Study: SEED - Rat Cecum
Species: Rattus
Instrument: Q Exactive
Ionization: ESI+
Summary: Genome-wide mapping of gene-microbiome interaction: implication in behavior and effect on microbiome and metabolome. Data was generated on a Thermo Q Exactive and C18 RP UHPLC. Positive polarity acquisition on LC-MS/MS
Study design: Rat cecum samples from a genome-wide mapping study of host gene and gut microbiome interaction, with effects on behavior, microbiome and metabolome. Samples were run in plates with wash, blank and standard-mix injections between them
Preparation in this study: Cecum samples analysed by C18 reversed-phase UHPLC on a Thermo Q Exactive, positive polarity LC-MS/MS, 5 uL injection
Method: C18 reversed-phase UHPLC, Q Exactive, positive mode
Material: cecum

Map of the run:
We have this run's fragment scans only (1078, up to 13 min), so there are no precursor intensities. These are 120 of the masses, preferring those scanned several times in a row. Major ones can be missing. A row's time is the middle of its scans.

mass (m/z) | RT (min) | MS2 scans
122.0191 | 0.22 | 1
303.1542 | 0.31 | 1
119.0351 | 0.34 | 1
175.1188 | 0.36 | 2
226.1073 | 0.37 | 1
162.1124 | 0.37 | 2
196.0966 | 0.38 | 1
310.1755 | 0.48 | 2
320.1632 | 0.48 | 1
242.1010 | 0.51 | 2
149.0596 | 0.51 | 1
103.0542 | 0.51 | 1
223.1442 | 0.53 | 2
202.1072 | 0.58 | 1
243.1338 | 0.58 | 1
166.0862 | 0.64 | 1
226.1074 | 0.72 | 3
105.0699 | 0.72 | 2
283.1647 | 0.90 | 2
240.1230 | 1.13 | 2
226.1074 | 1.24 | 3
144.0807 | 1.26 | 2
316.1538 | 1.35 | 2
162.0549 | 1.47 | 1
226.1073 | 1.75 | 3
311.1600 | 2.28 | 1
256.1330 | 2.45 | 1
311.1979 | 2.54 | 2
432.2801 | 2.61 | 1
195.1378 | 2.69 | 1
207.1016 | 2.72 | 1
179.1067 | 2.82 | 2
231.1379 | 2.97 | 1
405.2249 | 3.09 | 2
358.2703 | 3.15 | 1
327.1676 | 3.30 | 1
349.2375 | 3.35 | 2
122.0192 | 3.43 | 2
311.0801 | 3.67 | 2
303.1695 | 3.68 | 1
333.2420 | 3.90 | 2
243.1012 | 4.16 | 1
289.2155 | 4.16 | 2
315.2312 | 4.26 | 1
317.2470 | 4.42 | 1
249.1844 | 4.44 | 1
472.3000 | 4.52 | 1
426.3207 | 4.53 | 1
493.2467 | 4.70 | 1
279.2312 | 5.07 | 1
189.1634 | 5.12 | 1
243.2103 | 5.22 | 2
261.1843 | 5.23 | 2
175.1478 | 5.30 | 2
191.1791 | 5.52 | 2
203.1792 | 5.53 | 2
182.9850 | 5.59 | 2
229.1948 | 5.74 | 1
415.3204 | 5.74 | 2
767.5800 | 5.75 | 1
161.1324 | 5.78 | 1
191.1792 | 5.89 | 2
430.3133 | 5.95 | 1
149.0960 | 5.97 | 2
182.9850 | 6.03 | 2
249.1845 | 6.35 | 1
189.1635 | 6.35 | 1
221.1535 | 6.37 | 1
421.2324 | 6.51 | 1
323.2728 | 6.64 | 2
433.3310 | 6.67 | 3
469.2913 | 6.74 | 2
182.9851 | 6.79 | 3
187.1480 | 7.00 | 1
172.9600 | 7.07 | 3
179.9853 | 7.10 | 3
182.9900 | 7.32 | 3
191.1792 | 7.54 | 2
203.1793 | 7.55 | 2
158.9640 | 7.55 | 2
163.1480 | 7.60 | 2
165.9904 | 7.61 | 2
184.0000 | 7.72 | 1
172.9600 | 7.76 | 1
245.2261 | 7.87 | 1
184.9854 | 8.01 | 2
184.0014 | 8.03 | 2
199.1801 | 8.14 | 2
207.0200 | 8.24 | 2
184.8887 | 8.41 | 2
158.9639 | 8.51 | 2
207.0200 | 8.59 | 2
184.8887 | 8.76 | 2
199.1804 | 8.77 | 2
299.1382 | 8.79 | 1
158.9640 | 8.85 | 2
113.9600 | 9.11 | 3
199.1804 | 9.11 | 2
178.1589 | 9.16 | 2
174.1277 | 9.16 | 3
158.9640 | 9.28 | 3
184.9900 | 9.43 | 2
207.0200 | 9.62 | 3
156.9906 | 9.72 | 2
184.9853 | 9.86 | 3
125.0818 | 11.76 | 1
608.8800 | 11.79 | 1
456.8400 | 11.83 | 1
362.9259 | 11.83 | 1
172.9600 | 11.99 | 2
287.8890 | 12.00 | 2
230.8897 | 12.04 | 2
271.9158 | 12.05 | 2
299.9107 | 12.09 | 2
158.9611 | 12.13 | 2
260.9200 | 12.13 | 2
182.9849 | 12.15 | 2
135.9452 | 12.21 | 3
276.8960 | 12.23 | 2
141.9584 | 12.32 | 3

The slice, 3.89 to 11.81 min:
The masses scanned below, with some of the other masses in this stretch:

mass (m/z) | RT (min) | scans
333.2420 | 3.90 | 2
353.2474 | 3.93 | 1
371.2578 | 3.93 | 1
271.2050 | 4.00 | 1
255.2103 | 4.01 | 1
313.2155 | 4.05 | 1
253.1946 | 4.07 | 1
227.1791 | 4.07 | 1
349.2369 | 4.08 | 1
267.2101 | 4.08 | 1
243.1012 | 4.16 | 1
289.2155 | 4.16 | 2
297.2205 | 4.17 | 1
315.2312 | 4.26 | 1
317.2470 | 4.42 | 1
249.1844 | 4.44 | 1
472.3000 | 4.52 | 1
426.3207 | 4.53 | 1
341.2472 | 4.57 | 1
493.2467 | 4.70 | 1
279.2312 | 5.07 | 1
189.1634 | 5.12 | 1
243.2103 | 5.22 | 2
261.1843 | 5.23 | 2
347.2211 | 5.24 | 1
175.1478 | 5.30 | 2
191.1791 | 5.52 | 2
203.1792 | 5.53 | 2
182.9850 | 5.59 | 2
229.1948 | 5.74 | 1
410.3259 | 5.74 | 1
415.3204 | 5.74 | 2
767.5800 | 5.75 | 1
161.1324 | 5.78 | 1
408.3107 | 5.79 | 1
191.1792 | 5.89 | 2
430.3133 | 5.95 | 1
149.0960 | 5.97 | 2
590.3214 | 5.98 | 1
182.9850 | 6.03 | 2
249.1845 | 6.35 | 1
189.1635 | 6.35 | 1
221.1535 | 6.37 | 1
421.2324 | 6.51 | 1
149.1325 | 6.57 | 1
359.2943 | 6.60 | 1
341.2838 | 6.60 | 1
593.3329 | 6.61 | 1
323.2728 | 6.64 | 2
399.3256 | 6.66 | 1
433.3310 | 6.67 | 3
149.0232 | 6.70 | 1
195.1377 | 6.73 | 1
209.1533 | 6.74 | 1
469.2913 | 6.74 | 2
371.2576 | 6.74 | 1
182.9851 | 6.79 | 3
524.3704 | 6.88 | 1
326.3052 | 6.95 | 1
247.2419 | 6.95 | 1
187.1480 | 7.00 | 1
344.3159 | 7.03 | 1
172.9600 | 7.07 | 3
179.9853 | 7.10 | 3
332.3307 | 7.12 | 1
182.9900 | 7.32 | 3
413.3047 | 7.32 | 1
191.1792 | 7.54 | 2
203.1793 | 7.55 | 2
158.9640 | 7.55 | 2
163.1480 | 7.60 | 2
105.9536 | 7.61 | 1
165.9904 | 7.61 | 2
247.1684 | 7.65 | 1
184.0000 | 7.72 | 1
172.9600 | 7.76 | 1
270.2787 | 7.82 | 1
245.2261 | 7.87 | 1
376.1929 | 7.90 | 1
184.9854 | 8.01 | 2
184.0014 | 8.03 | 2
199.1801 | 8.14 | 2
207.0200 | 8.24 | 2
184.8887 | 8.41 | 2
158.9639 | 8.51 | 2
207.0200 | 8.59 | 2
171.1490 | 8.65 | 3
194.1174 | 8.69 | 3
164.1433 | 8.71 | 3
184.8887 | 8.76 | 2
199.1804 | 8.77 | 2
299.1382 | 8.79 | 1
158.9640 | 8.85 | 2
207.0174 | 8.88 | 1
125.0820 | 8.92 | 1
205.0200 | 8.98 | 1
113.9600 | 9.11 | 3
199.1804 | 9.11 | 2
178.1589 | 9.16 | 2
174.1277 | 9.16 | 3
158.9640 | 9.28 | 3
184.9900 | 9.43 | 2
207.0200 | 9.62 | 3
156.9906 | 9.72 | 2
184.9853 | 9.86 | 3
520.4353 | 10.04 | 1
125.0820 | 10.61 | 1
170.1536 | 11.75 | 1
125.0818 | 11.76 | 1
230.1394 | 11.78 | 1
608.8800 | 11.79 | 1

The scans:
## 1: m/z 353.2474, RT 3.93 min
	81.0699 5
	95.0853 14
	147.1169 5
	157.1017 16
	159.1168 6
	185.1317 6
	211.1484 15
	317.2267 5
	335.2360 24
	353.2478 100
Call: Ion formula C24H33O2+; adduct and structure open. Estimated probability 0.99. Likely class: Steroids and steroid derivatives.
Peaks: 81.0699: C6H9+; 95.0853: C7H11+; 147.1169: C11H15+; 157.1017: C12H13+; 159.1168: C12H15+; 185.1317: C14H17+; 211.1484: C16H19+; 317.2267: C24H29+ loss of 2 H2O; 335.2360: C24H31O+ loss of H2O; 353.2478: C24H33O2+ (precursor)

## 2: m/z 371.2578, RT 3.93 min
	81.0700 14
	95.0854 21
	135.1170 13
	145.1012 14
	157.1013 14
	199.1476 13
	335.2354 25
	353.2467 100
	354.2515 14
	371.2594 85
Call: Ion formula C24H35O3+; adduct and structure open. Estimated probability 1.00. Likely class: Steroids and steroid derivatives.
Peaks: 81.0700: C6H9+; 95.0854: C7H11+; 135.1170: C10H15+; 145.1012: C11H13+; 157.1013: C12H13+; 199.1476: C15H19+; 335.2354: C24H31O+ loss of 2 H2O; 353.2467: C24H33O2+ loss of H2O; 371.2594: C24H35O3+ (precursor)

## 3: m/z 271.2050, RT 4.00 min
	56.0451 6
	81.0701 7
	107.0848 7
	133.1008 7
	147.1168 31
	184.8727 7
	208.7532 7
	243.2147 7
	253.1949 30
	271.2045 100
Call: Ion formula C19H27O+; adduct and structure open. Estimated probability 0.99.
Candidates for C19H26O [M+H]+, with the chance of each: CC12CCC3C(CCC4CC=CCC43C)C1C=CC2=O, p=0.16; Androsta-3,5-dien-17-one, CC12CCC3C(CC=C4C=CCCC43C)C1CCC2=O, p=0.14; CC12C=CCC=C1CCC1C2CCC2(C)C(=O)CCC12, p=0.11; CC12CCC3C(CCC4=CC=CCC43C)C1CCC2=O, p=0.06; other, p=0.53
Peaks: 81.0701: C6H9+; 107.0848: C8H11+; 133.1008: C10H13+; 147.1168: C11H15+; 253.1949: C19H25+ loss of H2O; 271.2045: C19H27O+ (precursor)

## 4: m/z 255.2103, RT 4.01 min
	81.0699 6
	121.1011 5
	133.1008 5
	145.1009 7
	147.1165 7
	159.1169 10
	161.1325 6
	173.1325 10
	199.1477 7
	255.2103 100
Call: Ion formula C19H27+; adduct and structure open. Estimated probability 1.00. Likely class: Steroids and steroid derivatives.
Candidates for C19H30O2 [M+H-2H2O]+, with the chance of each: CC12C=CCC1C1C(O)CC3CC(O)CCC3(C)C1CC2, p=0.10; other, p=0.90
Peaks: 81.0699: C6H9+; 121.1011: C9H13+; 133.1008: C10H13+; 145.1009: C11H13+; 147.1165: C11H15+; 159.1169: C12H15+ loss of C7H12; 161.1325: C12H17+ loss of C7H10; 173.1325: C13H17+ loss of C6H10; 199.1477: C15H19+ loss of C4H8; 255.2103: C19H27+ (precursor)

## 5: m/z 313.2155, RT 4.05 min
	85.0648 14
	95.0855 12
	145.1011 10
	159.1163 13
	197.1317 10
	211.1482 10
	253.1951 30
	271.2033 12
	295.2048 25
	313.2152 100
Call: Ion formula C21H29O2+; adduct and structure open. Estimated probability 1.00.
Peaks: 85.0648: C5H9O+; 95.0855: C7H11+; 145.1011: C11H13+; 159.1163: C12H15+; 197.1317: C15H17+; 211.1482: C16H19+; 253.1951: C19H25+ loss of C2H4O2; 295.2048: C21H27O+ loss of H2O; 313.2152: C21H29O2+ (precursor)

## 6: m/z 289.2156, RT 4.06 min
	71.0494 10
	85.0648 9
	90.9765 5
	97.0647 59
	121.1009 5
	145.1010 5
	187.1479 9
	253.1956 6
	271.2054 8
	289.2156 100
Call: Ion formula C19H29O2+; adduct and structure open. Estimated probability 1.00.
Peaks: 71.0494: C4H7O+; 85.0648: C5H9O+; 97.0647: C6H9O+; 121.1009: C9H13+; 145.1010: C11H13+; 187.1479: C14H19+; 253.1956: C19H25+ loss of 2 H2O; 271.2054: C19H27O+ loss of H2O; 289.2156: C19H29O2+ (precursor)

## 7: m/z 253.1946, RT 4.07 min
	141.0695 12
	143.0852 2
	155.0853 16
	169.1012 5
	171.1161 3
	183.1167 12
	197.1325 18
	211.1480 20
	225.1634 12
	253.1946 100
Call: Ion formula C19H25+; adduct and structure open. Estimated probability 1.00.
Peaks: 141.0695: C11H9+; 143.0852: C11H11+; 155.0853: C12H11+ loss of C7H14; 169.1012: C13H13+ loss of C6H12; 171.1161: C13H15+ loss of C6H10; 183.1167: C14H15+ loss of C5H10; 197.1325: C15H17+ loss of C4H8; 211.1480: C16H19+ loss of C3H6; 225.1634: C17H21+ loss of C2H4; 253.1946: C19H25+ (precursor)

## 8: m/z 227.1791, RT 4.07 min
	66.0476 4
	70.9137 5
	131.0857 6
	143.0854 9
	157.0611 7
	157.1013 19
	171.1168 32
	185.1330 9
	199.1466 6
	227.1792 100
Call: Ion formula C17H23+; adduct and structure open. Estimated probability 1.00.
Candidates for C17H24O [M+H-H2O]+, with the chance of each: 1,1,4a,6-tetramethyl-3,4,9,9a-tetrahydro-2H-fluoren-9-ol, Cc1ccc2c(c1)C1(C)CCCC(C)(C)C1C2O, p=0.24; 1,4a,7-trimethyl-2,3,4,9,10,10a-hexahydrophenanthren-1-ol, Cc1ccc2c(c1)CCC1C(C)(O)CCCC21C, p=0.04; 1,4a,6-trimethyl-2,3,4,9,10,10a-hexahydrophenanthren-1-ol, Cc1ccc2c(c1)C1(C)CCCC(C)(O)C1CC2, p=0.04; Cc1ccc2c(c1)CCC(C)(O)CCC1(C)CC21, p=0.03; 1,1,4a,9-tetramethyl-2,3,4,9a-tetrahydrofluoren-9-ol, CC1(C)CCCC2(C)c3ccccc3C(C)(O)C12, p=0.03; other, p=0.62
Peaks: 131.0857: C10H11+ loss of C7H12; 143.0854: C11H11+ loss of C6H12; 157.1013: C12H13+ loss of C5H10; 171.1168: C13H15+ loss of C4H8; 185.1330: C14H17+ loss of C3H6; 227.1792: C17H23+ (precursor)

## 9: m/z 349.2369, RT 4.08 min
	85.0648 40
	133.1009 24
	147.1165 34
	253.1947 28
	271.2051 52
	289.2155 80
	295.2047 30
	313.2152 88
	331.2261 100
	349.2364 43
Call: Ion C21H33O4+, likely [M+H]+ of C21H32O4; structure open. Estimated probability 0.94. Likely class: Steroids and steroid derivatives.
Candidates for C21H32O4 [M+H]+, with the chance of each: CC(=O)C1(O)CCC2C3CCC4CC(O)CCC4(C)C3C(=O)CC21C, p=0.35; CC(=O)C1CCC2C3CCC4CC(O)C(O)CC4(C)C3C(=O)CC12C, p=0.09; Alfadolone, CC12CC(=O)C3C(CCC4CC(O)CCC43C)C1CCC2C(=O)CO, p=0.08; CC(=O)C1CCC2C3CCC4CC(=O)C(O)(O)CC4(C)C3CCC12C, p=0.04; CC(=O)C1CCC2C3CCC4CC5(O)CCC4(C)C3(O5)C(O)CC12C, p=0.03; other, p=0.41
Peaks: 85.0648: C5H9O+; 133.1009: C10H13+; 147.1165: C11H15+; 253.1947: C19H25+; 271.2051: C19H27O+ loss of C2H6O3; 289.2155: C19H29O2+ loss of C2H4O2; 295.2047: C21H27O+ loss of 3 H2O; 313.2152: C21H29O2+ loss of 2 H2O; 331.2261: C21H31O3+ loss of H2O; 349.2364: C21H33O4+ (precursor)

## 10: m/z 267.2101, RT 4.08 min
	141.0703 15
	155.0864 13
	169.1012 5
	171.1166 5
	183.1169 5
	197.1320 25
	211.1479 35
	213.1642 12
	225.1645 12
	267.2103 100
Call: Ion formula C20H27+; adduct and structure open. Estimated probability 1.00.
Peaks: 141.0703: C11H9+; 155.0864: C12H11+; 169.1012: C13H13+ loss of C7H14; 171.1166: C13H15+ loss of C7H12; 183.1169: C14H15+ loss of C6H12; 197.1320: C15H17+ loss of C5H10; 211.1479: C16H19+ loss of C4H8; 213.1642: C16H21+ loss of C4H6; 225.1645: C17H21+ loss of C3H6; 267.2103: C20H27+ (precursor)

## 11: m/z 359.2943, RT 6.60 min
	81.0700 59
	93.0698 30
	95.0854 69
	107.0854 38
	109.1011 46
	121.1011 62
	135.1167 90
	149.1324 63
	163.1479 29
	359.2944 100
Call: C24H40O3, seen as [M+H-H2O]+. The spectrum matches Lithocholic acid, CC(CCC(=O)O)C1CCC2C3CCC4CC(O)CCC4(C)C3CCC12C (MSI level 2). Belongs to Lipids and lipid-like molecules / Steroids and steroid derivatives.
Peaks: 81.0700: C6H9+; 93.0698: C7H9+; 95.0854: C7H11+; 107.0854: C8H11+; 109.1011: C8H13+; 121.1011: C9H13+; 135.1167: C10H15+; 149.1324: C11H17+; 163.1479: C12H19+; 359.2944: C24H39O2+ (precursor)

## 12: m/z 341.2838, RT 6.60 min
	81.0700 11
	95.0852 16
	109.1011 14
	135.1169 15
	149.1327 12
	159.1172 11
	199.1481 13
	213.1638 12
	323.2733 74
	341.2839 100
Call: Comes out with scan 11, and the two masses fit one molecule, C24H40O3, as [M+H-H2O]+ there and [M+H-2H2O]+ here. That would make the ion C24H37O+.
Candidates, with the chance of each: CC(CCC=O)C1CCC2C3CCC4CC(O)CCC4(C)C3=CCC12C as [M+H-H2O]+, p=0.04; CC(=O)CCCC1CCC2C3CC=C4CC(O)CCC4(C)C3CCC12C as [M+H-H2O]+, p=0.03; Lithocholic acid, CC(CCC(=O)O)C1CCC2C3CCC4CC(O)CCC4(C)C3CCC12C as [M+H-2H2O]+, p=0.03; other, p=0.90
Peaks: 81.0700: C6H9+; 95.0852: C7H11+; 109.1011: C8H13+; 135.1169: C10H15+; 149.1327: C11H17+; 159.1172: C12H15+; 199.1481: C15H19+; 213.1638: C16H21+; 323.2733: C24H35+ loss of H2O; 341.2839: C24H37O+ (precursor)

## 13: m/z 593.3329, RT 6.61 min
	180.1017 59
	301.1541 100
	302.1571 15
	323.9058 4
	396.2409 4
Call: Ion C33H45N4O6+, likely [M+H]+ of C33H44N4O6; structure open. Estimated probability 0.99.
Peaks: 180.1017: C10H14NO2+; 301.1541: C17H21N2O3+

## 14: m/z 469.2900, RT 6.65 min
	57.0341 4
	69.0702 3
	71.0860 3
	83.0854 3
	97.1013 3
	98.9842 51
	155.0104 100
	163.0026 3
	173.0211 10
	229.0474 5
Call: Lipid LPG O-16:1 (C22H45O8P, [M+H]+); chains and positions are not fixed. Estimated probability 0.92.
Peaks: 98.9842: H4O4P+; 155.0104: C3H8O5P+; 173.0211: C3H10O6P+; 229.0474: C6H14O7P+

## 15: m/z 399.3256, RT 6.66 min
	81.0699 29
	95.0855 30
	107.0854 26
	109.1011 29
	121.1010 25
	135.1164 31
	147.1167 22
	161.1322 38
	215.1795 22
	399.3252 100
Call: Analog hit: ChenoDeoxyCholic acid | CC(CCC(=O)O)C1CCC2C3C(O)CC4CC(O)CCC4(C)C3CCC12C | [M+H-2H2O]+ | delta +42.0470 | +C3H6. (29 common, 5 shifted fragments) Ion formula C27H43O2+. The formula is firmer than the structure.
Peaks: 81.0699: C6H9+; 95.0855: C7H11+; 107.0854: C8H11+; 109.1011: C8H13+; 121.1010: C9H13+; 135.1164: C10H15+; 147.1167: C11H15+; 161.1322: C12H17+; 215.1795: C16H23+; 399.3252: C27H43O2+ (precursor)

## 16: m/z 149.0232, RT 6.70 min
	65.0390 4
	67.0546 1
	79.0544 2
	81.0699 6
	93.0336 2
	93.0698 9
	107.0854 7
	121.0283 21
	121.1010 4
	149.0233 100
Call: Ion formula C8H5O3+; adduct and structure open. Estimated probability 1.00.
Peaks: 65.0390: C5H5+ loss of C3O3; 93.0336: C6H5O+ loss of C2O2; 121.0283: C7H5O2+ loss of CO; 149.0233: C8H5O3+ (precursor)

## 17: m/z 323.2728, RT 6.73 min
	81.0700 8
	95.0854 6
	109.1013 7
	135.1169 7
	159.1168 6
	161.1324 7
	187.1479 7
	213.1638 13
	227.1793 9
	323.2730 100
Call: Ion formula C24H35+; adduct and structure open. Estimated probability 0.94.
Peaks: 81.0700: C6H9+; 95.0854: C7H11+; 109.1013: C8H13+; 135.1169: C10H15+; 159.1168: C12H15+; 161.1324: C12H17+; 187.1479: C14H19+; 213.1638: C16H21+; 227.1793: C17H23+ loss of C7H12; 323.2730: C24H35+ (precursor)

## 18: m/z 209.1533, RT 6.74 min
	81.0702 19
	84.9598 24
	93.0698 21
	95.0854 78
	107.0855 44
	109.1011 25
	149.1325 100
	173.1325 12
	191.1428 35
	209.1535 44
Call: Ion formula C13H21O2+; adduct and structure open. Estimated probability 1.00.
Peaks: 81.0702: C6H9+; 93.0698: C7H9+; 95.0854: C7H11+; 107.0855: C8H11+; 109.1011: C8H13+; 149.1325: C11H17+ loss of C2H4O2; 173.1325: C13H17+ loss of 2 H2O; 191.1428: C13H19O+ loss of H2O; 209.1535: C13H21O2+ (precursor)

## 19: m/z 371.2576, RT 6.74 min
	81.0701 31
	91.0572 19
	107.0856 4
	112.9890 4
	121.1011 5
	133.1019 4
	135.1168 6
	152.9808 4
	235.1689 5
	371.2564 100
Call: Ion formula C24H35O3+; adduct and structure open. Estimated probability 0.97.
Peaks: 81.0701: C6H9+; 107.0856: C8H11+; 121.1011: C9H13+; 133.1019: C10H13+; 135.1168: C10H15+; 235.1689: C15H23O2+; 371.2564: C24H35O3+ (precursor)

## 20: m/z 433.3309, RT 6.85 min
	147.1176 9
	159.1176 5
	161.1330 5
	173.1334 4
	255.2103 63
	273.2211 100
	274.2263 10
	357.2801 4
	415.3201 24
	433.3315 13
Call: Ion C27H45O4+, likely [M+H]+ of C27H44O4; structure open. Estimated probability 0.97.
Peaks: 147.1176: C11H15+; 159.1176: C12H15+; 161.1330: C12H17+; 255.2103: C19H27+; 273.2211: C19H29O+; 357.2801: C24H37O2+ loss of C3H8O2; 415.3201: C27H43O3+ loss of H2O; 433.3315: C27H45O4+ (precursor)

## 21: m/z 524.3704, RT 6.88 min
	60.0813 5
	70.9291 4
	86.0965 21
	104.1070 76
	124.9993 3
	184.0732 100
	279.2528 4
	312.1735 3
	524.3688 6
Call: [M+H]+ of LPC 18:0, C26H54NO7P (rule-based lipid annotation).
Peaks: 60.0813: C3H10N+; 86.0965: C5H12N+; 104.1070: C5H14NO+; 184.0732: C5H15NO4P+; 524.3688: C26H55NO7P+ (precursor)

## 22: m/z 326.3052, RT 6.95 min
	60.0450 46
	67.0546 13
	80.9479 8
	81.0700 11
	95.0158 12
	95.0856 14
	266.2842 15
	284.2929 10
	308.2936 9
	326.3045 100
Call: Ion formula C20H40NO2+; adduct and structure open. Estimated probability 1.00.
Peaks: 60.0450: C2H6NO+; 67.0546: C5H7+; 81.0700: C6H9+; 95.0856: C7H11+; 266.2842: C18H36N+ loss of C2H4O2; 308.2936: C20H38NO+ loss of H2O; 326.3045: C20H40NO2+ (precursor)

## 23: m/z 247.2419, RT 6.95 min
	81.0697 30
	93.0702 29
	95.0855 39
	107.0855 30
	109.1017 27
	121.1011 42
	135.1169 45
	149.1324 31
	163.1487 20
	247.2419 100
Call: Ion formula C18H31+; adduct and structure open. Estimated probability 1.00.
Peaks: 81.0697: C6H9+; 93.0702: C7H9+; 95.0855: C7H11+; 107.0855: C8H11+; 109.1017: C8H13+; 121.1011: C9H13+; 135.1169: C10H15+; 149.1324: C11H17+ loss of C7H14; 163.1487: C12H19+ loss of C6H12; 247.2419: C18H31+ (precursor)

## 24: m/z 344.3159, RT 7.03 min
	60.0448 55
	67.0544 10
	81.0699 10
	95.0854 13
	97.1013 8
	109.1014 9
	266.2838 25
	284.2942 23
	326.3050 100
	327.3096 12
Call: Lipid Cer 20:0;O2 (C20H41NO3, [M+H]+); chains and positions are not fixed. Estimated probability 0.91.
Peaks: 60.0448: C2H6NO+; 67.0544: C5H7+; 81.0699: C6H9+; 95.0854: C7H11+; 97.1013: C7H13+; 109.1014: C8H13+; 266.2838: C18H36N+ loss of C2H6O3; 284.2942: C18H38NO+ loss of C2H4O2; 326.3050: C20H40NO2+ loss of H2O

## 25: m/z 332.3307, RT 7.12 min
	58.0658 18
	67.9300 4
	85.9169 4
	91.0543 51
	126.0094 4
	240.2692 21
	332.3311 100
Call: [M]+ of C23H42N: Benzyl-dimethyl-tetradecylammonium, CCCCCCCCCCCCCC[N+](C)(C)Cc1ccccc1, or an isomer much like it. Estimated probability 0.95.
Peaks: 58.0658: C3H8N+; 91.0543: C7H7+; 240.2692: C16H34N+ loss of C7H8; 332.3311: C23H42N+ (precursor)

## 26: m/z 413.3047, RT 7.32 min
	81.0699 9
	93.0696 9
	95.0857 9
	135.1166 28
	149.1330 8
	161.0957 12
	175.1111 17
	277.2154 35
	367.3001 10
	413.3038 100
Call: Ion formula C27H41O3+; adduct and structure open. Estimated probability 1.00. Likely class: Steroids and steroid derivatives.
Peaks: 81.0699: C6H9+; 93.0696: C7H9+; 95.0857: C7H11+; 135.1166: C10H15+; 149.1330: C11H17+; 161.0957: C11H13O+; 175.1111: C12H15O+; 277.2154: C18H29O2+; 367.3001: C26H39O+ loss of CH2O2; 413.3038: C27H41O3+ (precursor)

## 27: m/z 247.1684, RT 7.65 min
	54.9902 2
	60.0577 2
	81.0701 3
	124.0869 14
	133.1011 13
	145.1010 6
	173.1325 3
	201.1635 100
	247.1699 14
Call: Ion C16H23O2+, likely [M+H]+ of C16H22O2; structure open. Estimated probability 0.91.
Candidates for C16H22O2 [M+H]+, with the chance of each: 2-[4-[(1R,2R)-2-methylcyclohexyl]phenyl]propanoic acid, CC(C(=O)O)c1ccc(C2CCCCC2C)cc1, p=0.12; other, p=0.88
Peaks: 133.1011: C10H13+; 145.1010: C11H13+; 201.1635: C15H21+ loss of CH2O2; 247.1699: C16H23O2+ (precursor)

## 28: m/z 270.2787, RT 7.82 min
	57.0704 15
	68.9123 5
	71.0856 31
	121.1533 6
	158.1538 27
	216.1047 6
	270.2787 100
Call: Ion C17H36NO+, likely [M+H]+ of C17H35NO; structure open. Estimated probability 0.96.
Candidates for C17H35NO [M+H]+, with the chance of each: N,N-bis(2-ethylhexyl)formamide, CCCCC(CC)CN(C=O)CC(CC)CCCC, p=0.28; N,N-dioctylformamide, CCCCCCCCN(C=O)CCCCCCCC, p=0.06; N-octylnonanamide, CCCCCCCCNC(=O)CCCCCCCC, p=0.04; other, p=0.62
Peaks: 57.0704: C4H9+; 71.0856: C5H11+; 158.1538: C9H20NO+; 270.2787: C17H36NO+ (precursor)

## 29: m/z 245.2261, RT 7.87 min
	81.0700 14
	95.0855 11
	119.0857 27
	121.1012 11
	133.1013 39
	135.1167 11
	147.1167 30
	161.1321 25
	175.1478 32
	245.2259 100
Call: Ion formula C18H29+; adduct and structure open. Estimated probability 1.00.
Peaks: 81.0700: C6H9+; 95.0855: C7H11+; 119.0857: C9H11+; 121.1012: C9H13+; 133.1013: C10H13+; 135.1167: C10H15+; 147.1167: C11H15+ loss of C7H14; 161.1321: C12H17+ loss of C6H12; 175.1478: C13H19+ loss of C5H10; 245.2259: C18H29+ (precursor)

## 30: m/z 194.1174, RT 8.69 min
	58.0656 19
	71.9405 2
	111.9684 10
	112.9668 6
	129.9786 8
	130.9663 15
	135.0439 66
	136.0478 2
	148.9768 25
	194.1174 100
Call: Ion C11H16NO2+, likely [M]+ of C11H16NO2; structure open. Estimated probability 0.74.
Candidates for C11H16NO2 [M]+, with the chance of each: (4-carboxyphenyl)methyl-trimethylazanium, C[N+](C)(C)Cc1ccc(C(=O)O)cc1, p=0.53; other, p=0.47
Peaks: 58.0656: C3H8N+; 135.0439: C8H7O2+ loss of C3H9N; 194.1174: C11H16NO2+ (precursor)

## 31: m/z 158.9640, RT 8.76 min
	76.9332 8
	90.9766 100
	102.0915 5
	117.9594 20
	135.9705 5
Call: Likely salt cluster ion. Estimated probability 0.80.

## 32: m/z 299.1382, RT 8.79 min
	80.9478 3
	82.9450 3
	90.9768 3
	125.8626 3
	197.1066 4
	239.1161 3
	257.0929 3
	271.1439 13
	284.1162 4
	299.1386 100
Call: Tentative composition C17H19N2O3+. Estimated probability 0.84.
Candidates for C17H18N2O3 [M+H]+, with the chance of each: COC(=O)Cc1ccc(-n2nc(C)c3c2CCCC3=O)cc1, p=0.09; CC1(C)C2CCC1(c1nc3cc4c(cc3[nH]1)OCO4)C(=O)C2, p=0.06; other, p=0.85
Peaks: 197.1066: C13H13N2+; 257.0929: C14H13N2O3+ loss of C3H6; 271.1439: C16H19N2O2+ loss of CO; 284.1162: C16H16N2O3+•; 299.1386: C17H19N2O3+ (precursor)

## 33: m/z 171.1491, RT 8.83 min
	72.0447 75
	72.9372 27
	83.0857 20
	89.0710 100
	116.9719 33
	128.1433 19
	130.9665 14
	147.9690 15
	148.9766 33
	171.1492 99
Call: Tentatively 3-Cyclohexyl-1,1-dimethylurea, CN(C)C(=O)NC1CCCCC1 (C9H18N2O, [M+H]+). Estimated probability 0.58.
Candidates for C9H18N2O [M+H]+, with the chance of each: 3-Cyclohexyl-1,1-dimethylurea, CN(C)C(=O)NC1CCCCC1, p=0.58; other, p=0.42
Peaks: 72.0447: C3H6NO+ loss of C6H13N; 83.0857: C6H11+ loss of C3H8N2O; 89.0710: C3H9N2O+ loss of C6H10; 128.1433: C8H18N+ loss of HNCO; 171.1492: C9H19N2O+ (precursor)

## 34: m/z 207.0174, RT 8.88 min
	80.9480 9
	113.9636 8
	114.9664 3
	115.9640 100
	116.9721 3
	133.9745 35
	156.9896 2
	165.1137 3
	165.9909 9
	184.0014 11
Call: Likely inorganic or metal-containing ion. A better scan would help confirm this. Estimated probability 0.78.

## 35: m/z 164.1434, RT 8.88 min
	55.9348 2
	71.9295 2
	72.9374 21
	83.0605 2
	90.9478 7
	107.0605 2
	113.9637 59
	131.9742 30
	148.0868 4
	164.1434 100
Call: Likely inorganic or metal-containing ion. Estimated probability 0.80.

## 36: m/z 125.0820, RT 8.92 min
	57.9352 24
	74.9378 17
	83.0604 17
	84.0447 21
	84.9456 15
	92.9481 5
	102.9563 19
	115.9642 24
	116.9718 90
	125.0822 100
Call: Tentative composition C5H9N4+.

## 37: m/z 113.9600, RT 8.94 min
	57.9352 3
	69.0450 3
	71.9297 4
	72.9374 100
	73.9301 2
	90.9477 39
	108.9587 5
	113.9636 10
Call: Likely inorganic or metal-containing ion. Estimated probability 0.80.

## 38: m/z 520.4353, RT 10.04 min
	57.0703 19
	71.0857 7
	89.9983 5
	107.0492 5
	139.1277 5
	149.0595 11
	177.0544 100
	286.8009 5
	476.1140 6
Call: Ion C32H58NO4+, likely [M+NH4]+ of C32H54O4; structure open. Estimated probability 0.98.
Peaks: 57.0703: C4H9+; 71.0857: C5H11+; 107.0492: C7H7O+; 149.0595: C9H9O2+; 177.0544: C10H9O3+

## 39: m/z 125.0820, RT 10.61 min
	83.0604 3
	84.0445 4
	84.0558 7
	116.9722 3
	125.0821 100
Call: Ion formula C5H9N4+; adduct and structure open. Estimated probability 1.00.
Peaks: 83.0604: C4H7N2+ loss of CH2N2; 84.0558: C3H6N3+ loss of C2H3N; 125.0821: C5H9N4+ (precursor)

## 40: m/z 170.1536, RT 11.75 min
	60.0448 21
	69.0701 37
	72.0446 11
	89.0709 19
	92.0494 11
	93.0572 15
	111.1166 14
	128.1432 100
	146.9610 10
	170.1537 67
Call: Ion formula C10H20NO+; adduct and structure open. Estimated probability 1.00.
Peaks: 60.0448: C2H6NO+; 69.0701: C5H9+; 72.0446: C3H6NO+ loss of C7H14; 111.1166: C8H15+ loss of C2H5NO; 128.1432: C8H18N+ loss of C2H2O; 170.1537: C10H20NO+ (precursor)

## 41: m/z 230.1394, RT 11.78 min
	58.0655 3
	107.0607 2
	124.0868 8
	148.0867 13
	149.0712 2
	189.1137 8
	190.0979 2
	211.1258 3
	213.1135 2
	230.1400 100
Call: Ion formula C12H16N5+; adduct and structure open. Estimated probability 1.00. Likely class: Diazines.
Peaks: 58.0655: C3H8N+; 107.0607: C6H7N2+; 124.0868: C6H10N3+; 148.0867: C8H10N3+ loss of C4H6N2; 189.1137: C10H13N4+ loss of C2H3N; 213.1135: C12H13N4+ loss of NH3; 230.1400: C12H16N5+ (precursor)

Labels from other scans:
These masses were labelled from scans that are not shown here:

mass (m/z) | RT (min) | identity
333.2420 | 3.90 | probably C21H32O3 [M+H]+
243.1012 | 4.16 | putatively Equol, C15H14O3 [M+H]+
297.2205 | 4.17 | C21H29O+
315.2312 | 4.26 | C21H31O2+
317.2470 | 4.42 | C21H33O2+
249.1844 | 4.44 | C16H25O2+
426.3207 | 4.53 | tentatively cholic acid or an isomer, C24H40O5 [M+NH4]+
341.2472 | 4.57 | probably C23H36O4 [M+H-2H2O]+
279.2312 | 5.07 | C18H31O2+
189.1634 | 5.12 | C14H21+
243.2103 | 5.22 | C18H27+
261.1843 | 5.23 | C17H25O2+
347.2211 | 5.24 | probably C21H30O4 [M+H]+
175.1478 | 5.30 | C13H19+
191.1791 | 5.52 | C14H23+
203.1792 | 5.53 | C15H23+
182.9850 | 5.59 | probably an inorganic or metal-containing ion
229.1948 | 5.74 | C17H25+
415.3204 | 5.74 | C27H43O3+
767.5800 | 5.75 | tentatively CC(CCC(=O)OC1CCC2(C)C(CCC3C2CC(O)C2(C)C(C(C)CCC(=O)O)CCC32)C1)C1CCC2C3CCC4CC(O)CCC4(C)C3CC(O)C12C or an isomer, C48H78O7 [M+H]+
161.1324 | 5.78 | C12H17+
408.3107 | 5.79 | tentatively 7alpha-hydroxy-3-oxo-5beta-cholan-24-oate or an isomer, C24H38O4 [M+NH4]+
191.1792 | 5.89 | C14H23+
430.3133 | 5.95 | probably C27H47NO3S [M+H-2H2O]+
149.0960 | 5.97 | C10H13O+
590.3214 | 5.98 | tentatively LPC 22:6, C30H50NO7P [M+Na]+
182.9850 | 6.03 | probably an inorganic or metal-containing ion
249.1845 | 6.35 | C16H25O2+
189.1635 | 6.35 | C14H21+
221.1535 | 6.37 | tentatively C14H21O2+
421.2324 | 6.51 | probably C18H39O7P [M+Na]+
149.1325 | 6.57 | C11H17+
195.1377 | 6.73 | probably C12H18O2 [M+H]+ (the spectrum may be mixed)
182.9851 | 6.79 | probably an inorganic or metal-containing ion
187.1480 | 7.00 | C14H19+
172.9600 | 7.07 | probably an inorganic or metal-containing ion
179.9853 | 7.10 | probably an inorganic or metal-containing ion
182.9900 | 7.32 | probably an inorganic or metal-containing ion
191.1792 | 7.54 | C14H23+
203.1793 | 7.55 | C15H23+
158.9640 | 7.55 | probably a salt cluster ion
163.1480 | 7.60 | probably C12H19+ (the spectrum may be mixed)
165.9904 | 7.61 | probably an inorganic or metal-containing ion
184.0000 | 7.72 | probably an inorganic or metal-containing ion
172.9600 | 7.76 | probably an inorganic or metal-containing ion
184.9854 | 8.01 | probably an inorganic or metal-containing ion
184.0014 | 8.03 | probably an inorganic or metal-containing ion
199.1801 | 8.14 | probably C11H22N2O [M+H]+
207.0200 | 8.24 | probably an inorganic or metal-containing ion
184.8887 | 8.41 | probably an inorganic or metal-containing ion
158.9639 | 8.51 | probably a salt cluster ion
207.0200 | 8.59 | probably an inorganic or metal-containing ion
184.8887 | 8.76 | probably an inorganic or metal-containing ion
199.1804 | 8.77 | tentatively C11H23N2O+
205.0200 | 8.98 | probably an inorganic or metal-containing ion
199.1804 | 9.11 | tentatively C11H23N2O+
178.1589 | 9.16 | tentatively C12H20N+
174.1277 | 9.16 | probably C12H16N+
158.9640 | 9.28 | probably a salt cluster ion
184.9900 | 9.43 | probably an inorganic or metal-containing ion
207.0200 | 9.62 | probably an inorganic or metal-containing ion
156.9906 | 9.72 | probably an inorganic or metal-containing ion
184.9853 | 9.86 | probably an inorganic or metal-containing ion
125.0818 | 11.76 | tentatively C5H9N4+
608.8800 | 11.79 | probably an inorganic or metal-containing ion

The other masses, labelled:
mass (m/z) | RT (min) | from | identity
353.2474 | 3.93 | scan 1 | C24H33O2+
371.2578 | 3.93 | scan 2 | C24H35O3+
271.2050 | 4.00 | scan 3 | C19H27O+
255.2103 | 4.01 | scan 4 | C19H27+
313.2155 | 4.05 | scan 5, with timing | probably [M+H-2H2O]+ of the molecule that gives 349.2369 (C21H32O4)
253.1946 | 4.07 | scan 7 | C19H25+
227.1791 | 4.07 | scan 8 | C17H23+
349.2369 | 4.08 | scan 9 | probably C21H32O4 [M+H]+
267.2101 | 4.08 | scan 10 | C20H27+
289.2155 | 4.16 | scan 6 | C19H29O2+
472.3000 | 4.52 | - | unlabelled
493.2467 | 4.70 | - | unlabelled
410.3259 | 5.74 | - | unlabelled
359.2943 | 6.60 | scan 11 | putatively Lithocholic acid, C24H40O3 [M+H-H2O]+
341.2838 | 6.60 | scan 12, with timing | probably [M+H-2H2O]+ of the molecule that gives 359.2943 (putatively Lithocholic acid)
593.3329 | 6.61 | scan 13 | probably C33H44N4O6 [M+H]+
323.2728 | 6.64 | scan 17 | C24H35+
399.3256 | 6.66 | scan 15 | C27H43O2+
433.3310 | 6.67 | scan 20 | probably C27H44O4 [M+H]+
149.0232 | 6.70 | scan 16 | C8H5O3+
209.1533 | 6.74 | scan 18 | C13H21O2+
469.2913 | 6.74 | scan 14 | LPG O-16:1, C22H45O8P [M+H]+
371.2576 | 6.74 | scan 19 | C24H35O3+
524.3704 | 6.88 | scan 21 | LPC 18:0, C26H54NO7P [M+H]+
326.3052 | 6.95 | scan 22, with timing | probably [M+H-H2O]+ of the molecule that gives 344.3159 (Cer 20:0;O2)
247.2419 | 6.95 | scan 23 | C18H31+
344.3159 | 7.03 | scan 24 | Cer 20:0;O2, C20H41NO3 [M+H]+
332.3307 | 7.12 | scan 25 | Benzyl-dimethyl-tetradecylammonium or an isomer, C23H42N [M]+, usually a lab contaminant
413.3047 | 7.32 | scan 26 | C27H41O3+
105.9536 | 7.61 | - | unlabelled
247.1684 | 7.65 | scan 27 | probably C16H22O2 [M+H]+
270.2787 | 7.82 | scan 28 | probably C17H35NO [M+H]+
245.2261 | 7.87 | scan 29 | C18H29+
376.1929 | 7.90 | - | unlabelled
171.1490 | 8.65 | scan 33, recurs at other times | tentatively 3-Cyclohexyl-1,1-dimethylurea, C9H18N2O [M+H]+ (perhaps background, or a peak's tail)
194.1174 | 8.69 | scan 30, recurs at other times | probably C11H16NO2 [M]+ (perhaps background, or a peak's tail)
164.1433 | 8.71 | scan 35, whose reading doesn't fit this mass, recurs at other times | unlabelled (perhaps background, or a peak's tail)
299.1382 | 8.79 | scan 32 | tentatively C17H19N2O3+
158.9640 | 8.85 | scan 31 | probably a salt cluster ion
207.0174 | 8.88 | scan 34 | probably an inorganic or metal-containing ion
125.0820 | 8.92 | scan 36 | tentatively C5H9N4+
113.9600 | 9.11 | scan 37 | probably an inorganic or metal-containing ion
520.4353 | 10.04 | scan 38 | probably C32H54O4 [M+NH4]+
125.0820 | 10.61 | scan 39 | C5H9N4+
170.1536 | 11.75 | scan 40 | C10H20NO+
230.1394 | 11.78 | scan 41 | C12H16N5+

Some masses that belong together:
- At 4.08 min, 2 masses probably come from one molecule, C21H32O4: 349.2369 [M+H]+ and 313.2155 [M+H-2H2O]+.
- At 6.60 min, 2 masses probably come from one molecule, putatively Lithocholic acid (C24H40O3): 359.2943 [M+H-H2O]+ and 341.2838 [M+H-2H2O]+.
- At 7.03 min, 2 masses probably come from one molecule, Cer 20:0;O2 (C20H41NO3): 344.3159 [M+H]+ and 326.3052 [M+H-H2O]+.